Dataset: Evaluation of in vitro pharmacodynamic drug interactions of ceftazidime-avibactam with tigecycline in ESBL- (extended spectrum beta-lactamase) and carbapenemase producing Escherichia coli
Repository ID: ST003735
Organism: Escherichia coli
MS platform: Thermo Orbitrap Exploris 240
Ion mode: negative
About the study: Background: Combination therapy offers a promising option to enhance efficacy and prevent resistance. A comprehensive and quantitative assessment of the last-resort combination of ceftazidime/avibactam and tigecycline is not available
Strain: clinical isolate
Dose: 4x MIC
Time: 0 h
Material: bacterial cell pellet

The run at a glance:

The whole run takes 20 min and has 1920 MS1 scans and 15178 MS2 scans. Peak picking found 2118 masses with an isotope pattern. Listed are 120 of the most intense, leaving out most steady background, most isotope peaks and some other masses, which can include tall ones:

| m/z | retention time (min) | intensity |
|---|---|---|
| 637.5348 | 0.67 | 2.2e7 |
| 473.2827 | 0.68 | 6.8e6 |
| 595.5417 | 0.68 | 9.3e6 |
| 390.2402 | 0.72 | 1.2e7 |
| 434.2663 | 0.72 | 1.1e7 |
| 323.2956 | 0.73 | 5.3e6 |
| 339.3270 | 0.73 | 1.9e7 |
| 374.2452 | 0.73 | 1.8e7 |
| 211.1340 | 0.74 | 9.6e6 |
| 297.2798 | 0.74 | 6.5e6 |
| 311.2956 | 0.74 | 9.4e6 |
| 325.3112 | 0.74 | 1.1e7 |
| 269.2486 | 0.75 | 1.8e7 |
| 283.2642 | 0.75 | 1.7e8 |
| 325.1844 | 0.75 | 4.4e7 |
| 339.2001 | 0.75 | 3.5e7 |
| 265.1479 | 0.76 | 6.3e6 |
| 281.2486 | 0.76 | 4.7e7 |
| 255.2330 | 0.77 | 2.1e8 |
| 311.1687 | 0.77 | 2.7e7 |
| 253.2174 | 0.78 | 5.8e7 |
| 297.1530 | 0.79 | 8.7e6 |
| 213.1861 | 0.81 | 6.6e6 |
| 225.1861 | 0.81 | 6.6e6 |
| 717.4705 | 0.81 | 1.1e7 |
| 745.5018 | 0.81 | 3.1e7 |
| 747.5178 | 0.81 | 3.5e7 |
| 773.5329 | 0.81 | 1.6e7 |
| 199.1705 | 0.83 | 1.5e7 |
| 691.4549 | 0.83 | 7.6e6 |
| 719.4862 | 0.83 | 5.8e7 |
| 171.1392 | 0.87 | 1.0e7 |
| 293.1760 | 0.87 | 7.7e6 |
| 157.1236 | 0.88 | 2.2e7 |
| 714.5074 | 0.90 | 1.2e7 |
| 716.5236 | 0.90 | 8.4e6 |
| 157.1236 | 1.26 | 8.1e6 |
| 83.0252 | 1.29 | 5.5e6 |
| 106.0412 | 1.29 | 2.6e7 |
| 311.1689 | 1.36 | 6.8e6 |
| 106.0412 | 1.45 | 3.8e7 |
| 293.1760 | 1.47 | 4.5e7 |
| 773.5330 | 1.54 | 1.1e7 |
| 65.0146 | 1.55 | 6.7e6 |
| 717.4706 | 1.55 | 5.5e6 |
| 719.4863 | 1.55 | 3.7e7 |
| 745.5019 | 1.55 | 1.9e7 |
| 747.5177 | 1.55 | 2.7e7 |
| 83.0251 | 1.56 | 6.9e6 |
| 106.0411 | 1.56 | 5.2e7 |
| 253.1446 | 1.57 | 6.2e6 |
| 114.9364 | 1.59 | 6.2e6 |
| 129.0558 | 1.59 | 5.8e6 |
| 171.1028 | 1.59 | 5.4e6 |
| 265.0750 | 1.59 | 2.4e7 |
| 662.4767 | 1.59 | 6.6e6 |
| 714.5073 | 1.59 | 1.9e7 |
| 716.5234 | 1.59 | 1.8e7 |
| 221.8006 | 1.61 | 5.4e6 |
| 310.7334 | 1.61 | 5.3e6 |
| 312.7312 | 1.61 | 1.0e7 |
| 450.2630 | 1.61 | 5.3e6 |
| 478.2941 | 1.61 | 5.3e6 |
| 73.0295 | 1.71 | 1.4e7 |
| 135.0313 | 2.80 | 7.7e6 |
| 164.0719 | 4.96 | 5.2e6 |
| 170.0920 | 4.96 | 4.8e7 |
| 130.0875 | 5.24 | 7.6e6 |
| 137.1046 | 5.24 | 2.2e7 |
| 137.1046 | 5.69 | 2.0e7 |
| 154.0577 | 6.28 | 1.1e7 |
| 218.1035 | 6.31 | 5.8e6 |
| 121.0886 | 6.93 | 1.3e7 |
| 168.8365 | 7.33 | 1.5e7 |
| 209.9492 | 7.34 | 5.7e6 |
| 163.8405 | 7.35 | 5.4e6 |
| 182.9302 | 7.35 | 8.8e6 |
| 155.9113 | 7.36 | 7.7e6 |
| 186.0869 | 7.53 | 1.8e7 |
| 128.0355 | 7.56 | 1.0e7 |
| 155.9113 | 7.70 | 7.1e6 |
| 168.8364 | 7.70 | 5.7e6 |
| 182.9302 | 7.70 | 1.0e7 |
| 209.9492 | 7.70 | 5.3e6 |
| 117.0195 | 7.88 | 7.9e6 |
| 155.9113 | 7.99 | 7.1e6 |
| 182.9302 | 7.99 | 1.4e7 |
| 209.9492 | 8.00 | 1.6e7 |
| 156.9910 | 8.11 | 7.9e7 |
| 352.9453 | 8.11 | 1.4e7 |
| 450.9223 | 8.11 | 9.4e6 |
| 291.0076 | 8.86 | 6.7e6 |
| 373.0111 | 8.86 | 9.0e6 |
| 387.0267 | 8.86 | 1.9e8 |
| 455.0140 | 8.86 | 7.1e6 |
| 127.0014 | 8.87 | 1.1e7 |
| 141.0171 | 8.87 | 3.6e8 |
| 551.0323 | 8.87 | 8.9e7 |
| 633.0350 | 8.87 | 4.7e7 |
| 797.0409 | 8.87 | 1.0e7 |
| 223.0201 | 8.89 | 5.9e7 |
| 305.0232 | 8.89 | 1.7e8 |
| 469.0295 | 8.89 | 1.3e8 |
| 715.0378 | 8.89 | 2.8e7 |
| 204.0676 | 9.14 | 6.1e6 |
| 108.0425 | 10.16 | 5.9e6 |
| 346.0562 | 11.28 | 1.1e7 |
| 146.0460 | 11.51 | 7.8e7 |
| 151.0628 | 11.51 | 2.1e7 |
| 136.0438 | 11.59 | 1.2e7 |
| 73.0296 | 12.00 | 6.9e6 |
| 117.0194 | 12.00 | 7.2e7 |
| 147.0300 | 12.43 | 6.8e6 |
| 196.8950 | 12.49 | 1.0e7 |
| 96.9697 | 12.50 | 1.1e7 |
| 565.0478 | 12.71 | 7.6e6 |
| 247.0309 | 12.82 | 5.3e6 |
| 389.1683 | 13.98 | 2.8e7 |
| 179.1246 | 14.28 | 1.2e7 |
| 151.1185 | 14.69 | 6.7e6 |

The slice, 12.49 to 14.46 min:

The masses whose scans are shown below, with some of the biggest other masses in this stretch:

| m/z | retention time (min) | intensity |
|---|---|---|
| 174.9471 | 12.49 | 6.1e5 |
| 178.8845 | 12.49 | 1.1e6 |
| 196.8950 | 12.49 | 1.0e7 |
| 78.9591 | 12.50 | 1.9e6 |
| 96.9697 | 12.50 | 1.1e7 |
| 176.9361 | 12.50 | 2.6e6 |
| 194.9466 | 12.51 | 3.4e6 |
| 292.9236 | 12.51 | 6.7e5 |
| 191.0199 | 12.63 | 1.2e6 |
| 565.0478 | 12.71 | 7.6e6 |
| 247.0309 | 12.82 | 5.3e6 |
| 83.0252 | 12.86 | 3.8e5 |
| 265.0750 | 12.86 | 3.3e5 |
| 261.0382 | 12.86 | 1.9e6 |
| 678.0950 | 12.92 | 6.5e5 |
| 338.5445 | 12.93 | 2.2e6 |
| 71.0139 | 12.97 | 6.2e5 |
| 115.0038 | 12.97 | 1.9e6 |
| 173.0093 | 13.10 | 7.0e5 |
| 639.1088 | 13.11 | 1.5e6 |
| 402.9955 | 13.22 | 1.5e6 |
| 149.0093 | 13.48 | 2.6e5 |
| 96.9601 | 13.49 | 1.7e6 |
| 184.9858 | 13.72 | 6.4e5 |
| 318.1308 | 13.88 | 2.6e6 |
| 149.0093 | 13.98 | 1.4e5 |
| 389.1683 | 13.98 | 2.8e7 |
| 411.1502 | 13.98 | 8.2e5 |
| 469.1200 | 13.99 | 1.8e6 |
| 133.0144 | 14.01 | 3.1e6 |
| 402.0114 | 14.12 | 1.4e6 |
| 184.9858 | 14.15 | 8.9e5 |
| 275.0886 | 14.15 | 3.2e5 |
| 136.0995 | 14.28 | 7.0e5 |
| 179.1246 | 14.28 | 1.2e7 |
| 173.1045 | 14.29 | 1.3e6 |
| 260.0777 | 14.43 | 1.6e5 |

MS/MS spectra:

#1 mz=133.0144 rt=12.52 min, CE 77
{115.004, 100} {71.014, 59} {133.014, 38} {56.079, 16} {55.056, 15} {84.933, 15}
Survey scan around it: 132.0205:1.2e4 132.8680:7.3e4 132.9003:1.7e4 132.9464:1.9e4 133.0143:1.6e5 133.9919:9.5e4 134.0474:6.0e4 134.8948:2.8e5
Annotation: Ion formula C4H5O5-; adduct and structure open. Confidence 1.00.
Peak assignments: m/z 133.014 C4H5O5- (precursor) | m/z 115.004 C4H3O4- (H2O lost) | m/z 71.014 C3H3O2- (CH2O3 lost)

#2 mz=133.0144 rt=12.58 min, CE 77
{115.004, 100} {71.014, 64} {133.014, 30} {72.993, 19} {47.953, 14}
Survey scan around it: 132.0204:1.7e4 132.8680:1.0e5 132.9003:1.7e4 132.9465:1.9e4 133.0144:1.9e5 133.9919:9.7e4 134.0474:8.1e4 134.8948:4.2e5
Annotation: Ion formula C4H5O5-; adduct and structure open. Confidence 1.00.
Peak assignments: m/z 133.014 C4H5O5- (precursor) | m/z 115.004 C4H3O4- (H2O lost) | m/z 72.993 C2HO3- (C2H4O2 lost) | m/z 71.014 C3H3O2- (CH2O3 lost)

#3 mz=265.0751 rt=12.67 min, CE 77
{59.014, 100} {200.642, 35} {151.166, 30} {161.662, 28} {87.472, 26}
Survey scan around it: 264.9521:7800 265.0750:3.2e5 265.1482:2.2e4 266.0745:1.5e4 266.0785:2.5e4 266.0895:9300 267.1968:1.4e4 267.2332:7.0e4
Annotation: Ion formula C10H17O6S-; adduct and structure open. A better scan would help confirm this. Some main peaks are unassigned, so the spectrum may be mixed.

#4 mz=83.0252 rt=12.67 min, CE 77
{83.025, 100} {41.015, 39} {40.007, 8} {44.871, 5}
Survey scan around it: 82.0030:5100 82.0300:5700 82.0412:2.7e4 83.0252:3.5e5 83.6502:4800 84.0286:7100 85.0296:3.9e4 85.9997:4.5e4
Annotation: Likely formula C3H4N2O ([M-H]-, ion C3H3N2O-). Confidence 0.98.
Chance of each structure for C3H4N2O [M-H]-: N-cyanoacetamide, CC(=O)NC#N 0.45 | other 0.55

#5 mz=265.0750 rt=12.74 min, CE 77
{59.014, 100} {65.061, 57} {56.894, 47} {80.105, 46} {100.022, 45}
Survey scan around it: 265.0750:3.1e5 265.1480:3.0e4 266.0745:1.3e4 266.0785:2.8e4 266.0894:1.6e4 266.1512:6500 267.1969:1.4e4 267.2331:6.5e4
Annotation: Ion formula C10H17O6S-; adduct and structure open. A better scan would help confirm this.

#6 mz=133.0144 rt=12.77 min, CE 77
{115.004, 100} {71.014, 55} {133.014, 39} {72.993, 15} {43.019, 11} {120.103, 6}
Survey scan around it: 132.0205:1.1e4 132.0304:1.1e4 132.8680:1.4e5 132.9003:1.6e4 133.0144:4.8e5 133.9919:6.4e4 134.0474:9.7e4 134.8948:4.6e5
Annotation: Ion formula C4H5O5-; adduct and structure open. Confidence 1.00.
Peak assignments: m/z 133.014 C4H5O5- (precursor) | m/z 115.004 C4H3O4- (H2O lost) | m/z 72.993 C2HO3- (C2H4O2 lost) | m/z 71.014 C3H3O2- (CH2O3 lost) | m/z 43.019 C2H3O- (C2H2O4 lost)

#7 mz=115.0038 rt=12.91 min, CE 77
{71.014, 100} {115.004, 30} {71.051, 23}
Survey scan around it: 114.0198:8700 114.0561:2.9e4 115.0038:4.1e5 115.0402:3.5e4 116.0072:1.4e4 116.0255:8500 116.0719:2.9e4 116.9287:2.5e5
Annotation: Likely formula C4H4O4 ([M-H]-, ion C4H3O4-). Confidence 0.99.
Peak assignments: m/z 115.004 C4H3O4- (precursor) | m/z 71.014 C3H3O2- (CO2 lost)
Chance of each structure for C4H4O4 [M-H]-: Fumaric acid, O=C(O)C=CC(=O)O 0.41 | other 0.59

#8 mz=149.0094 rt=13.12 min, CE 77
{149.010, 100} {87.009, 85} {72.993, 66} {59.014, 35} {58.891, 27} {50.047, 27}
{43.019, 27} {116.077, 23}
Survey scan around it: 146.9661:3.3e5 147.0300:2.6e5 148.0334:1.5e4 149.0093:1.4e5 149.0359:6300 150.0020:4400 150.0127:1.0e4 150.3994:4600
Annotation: Ion formula C4H5O6-; adduct and structure open. Confidence 1.00.
Peak assignments: m/z 149.010 C4H5O6- (precursor) | m/z 87.009 C3H3O3- (CH2O3 lost) | m/z 72.993 C2HO3- (C2H4O3 lost) | m/z 59.014 C2H3O2- (C2H2O4 lost) | m/z 43.019 C2H3O-

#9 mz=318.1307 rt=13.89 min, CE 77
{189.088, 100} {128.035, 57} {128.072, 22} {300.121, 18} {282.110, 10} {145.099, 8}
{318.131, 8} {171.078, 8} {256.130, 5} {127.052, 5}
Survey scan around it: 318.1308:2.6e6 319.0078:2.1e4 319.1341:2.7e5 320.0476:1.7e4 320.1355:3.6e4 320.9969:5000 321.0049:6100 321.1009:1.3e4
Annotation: Ion formula C12H20N3O7-; adduct and structure open. Confidence 1.00. Class: Carboxylic acids and derivatives.
Peak assignments: m/z 318.131 C12H20N3O7- (precursor) | m/z 300.121 C12H18N3O6- (H2O lost) | m/z 282.110 C12H16N3O5- (2 H2O lost) | m/z 256.130 C11H18N3O4- (CH2O3 lost) | m/z 189.088 C7H13N2O4- | m/z 171.078 C7H11N2O3- | m/z 145.099 C6H13N2O2- | m/z 128.072 C6H10NO2- | m/z 128.035 C5H6NO3- | m/z 127.052 C5H7N2O2-

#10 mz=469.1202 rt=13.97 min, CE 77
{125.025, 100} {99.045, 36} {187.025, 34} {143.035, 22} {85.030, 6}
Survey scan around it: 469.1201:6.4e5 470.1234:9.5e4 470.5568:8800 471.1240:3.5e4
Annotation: Best ion formula, uncertain: C17H25O15-. Confidence 0.81. Class: Organooxygen compounds.
Peak assignments: m/z 187.025 C7H7O6- | m/z 143.035 C6H7O4- | m/z 125.025 C6H5O3- | m/z 99.045 C5H7O2- | m/z 85.030 C4H5O2-

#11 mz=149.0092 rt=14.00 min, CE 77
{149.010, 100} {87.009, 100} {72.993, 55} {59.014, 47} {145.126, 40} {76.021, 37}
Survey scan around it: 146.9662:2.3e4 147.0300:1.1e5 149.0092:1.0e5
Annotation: Ion formula C4H5O6-; adduct and structure open. Confidence 1.00.
Peak assignments: m/z 149.010 C4H5O6- (precursor) | m/z 87.009 C3H3O3- (CH2O3 lost) | m/z 72.993 C2HO3- (C2H4O3 lost) | m/z 59.014 C2H3O2- (C2H2O4 lost)

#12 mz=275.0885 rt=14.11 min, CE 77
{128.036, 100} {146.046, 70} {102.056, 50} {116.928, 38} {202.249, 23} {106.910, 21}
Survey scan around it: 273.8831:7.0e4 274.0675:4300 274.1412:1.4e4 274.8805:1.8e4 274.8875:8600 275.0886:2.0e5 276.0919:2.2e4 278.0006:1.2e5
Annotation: Ion formula C10H15N2O7-; adduct and structure open. Confidence 1.00.
Peak assignments: m/z 146.046 C5H8NO4- | m/z 128.036 C5H6NO3- | m/z 102.056 C4H8NO2-

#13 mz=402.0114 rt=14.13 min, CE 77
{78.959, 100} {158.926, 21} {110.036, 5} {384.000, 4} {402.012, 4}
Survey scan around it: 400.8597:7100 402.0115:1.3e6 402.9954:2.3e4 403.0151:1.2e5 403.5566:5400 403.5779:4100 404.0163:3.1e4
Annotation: [M-H]-, C9H15N3O11P2, N=c1ccn(C2OC(COP(=O)(O)OP(=O)(O)O)C(O)C2O)c(O)n1, Cytidine 5'-diphosphate [level 2].
Peak assignments: m/z 402.012 C9H14N3O11P2- (precursor) | m/z 110.036 C4H4N3O- (piece *n1ccc(=N)nc1O) | m/z 78.959 O3P- metaphosphate

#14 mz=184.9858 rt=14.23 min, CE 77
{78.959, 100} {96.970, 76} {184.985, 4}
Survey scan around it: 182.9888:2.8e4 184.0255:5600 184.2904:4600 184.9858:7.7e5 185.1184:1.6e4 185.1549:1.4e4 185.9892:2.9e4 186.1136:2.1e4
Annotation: Likely formula C3H7O7P ([M-H]-, ion C3H6O7P-). Confidence 0.97.
Peak assignments: m/z 184.985 C3H6O7P- (precursor) | m/z 96.970 H2O4P- (C3H4O3 lost) | m/z 78.959 O3P-
Chance of each structure for C3H7O7P [M-H]-: 3-phosphoglyceric acid, O=C(O)C(O)COP(=O)(O)O 0.09 | 2-phosphoglyceric acid, O=C(O)C(CO)OP(=O)(O)O 0.08 | other 0.83

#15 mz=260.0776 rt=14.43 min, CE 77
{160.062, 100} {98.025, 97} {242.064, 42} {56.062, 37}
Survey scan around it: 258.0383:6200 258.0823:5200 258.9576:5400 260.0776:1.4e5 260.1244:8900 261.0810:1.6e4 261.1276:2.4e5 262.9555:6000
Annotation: Likely formula C10H15NO7 ([M-H]-, ion C10H14NO7-). Confidence 1.00.
Peak assignments: m/z 160.062 C6H10NO4- | m/z 98.025 C4H4NO2-
Chance of each structure for C10H15NO7 [M-H]-: 2-(3-carboxypropanoylamino)hexanedioic acid, O=C(O)CCCC(NC(=O)CCC(=O)O)C(=O)O 0.48 | other 0.52

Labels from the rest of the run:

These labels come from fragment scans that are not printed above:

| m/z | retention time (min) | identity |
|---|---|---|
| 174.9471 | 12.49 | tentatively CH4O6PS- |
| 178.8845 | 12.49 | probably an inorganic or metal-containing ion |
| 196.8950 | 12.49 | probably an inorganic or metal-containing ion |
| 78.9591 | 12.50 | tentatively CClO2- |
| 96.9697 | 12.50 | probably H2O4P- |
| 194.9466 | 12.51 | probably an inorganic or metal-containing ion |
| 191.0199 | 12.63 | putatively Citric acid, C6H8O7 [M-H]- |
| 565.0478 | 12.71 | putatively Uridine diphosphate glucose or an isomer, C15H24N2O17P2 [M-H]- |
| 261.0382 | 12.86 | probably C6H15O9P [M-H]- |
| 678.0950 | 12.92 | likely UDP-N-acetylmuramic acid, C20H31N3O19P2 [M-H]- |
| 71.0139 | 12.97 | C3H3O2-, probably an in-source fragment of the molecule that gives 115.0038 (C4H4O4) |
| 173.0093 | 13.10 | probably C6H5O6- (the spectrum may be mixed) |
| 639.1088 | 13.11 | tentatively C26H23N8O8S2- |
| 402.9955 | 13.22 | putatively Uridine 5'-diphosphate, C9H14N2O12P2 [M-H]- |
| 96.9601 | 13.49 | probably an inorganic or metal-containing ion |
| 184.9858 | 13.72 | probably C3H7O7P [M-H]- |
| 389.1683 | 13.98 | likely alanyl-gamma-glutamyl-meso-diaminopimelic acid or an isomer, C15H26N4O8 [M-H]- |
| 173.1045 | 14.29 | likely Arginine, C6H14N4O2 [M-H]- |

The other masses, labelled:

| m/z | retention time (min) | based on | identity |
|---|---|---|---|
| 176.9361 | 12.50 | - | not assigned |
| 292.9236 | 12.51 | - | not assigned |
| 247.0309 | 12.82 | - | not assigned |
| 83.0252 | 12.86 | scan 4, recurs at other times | probably C3H4N2O [M-H]- (perhaps background, or a peak's tail) |
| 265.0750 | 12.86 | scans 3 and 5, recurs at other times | probably C10H17O6S- (the spectrum may be mixed) (perhaps background, or a peak's tail) |
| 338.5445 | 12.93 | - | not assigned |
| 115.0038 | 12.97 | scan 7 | probably C4H4O4 [M-H]- |
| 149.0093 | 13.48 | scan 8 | C4H5O6- |
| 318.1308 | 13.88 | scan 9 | C12H20N3O7- |
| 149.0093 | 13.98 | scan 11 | C4H5O6- |
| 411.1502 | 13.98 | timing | probably [M+Na-2H]- of the molecule that gives 389.1683 (C15H26N4O8) |
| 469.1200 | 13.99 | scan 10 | tentatively C17H25O15- |
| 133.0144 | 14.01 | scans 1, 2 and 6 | C4H5O5- |
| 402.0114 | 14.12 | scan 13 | putatively Cytidine 5'-diphosphate, C9H15N3O11P2 [M-H]- |
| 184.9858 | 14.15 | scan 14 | probably C3H7O7P [M-H]- |
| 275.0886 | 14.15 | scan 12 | C10H15N2O7- |
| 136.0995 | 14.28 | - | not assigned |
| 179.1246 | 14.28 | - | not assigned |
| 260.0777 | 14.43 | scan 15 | probably C10H15NO7 [M-H]- |

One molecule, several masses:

- At 12.97 min, 2 masses probably come from one molecule, C4H4O4: 115.0038 [M-H]- and 71.0139 fragment.
- At 13.98 min, 2 masses probably come from one molecule, likely alanyl-gamma-glutamyl-meso-diaminopimelic acid or an isomer (C15H26N4O8): 389.1683 [M-H]- and 411.1502 [M+Na-2H]-.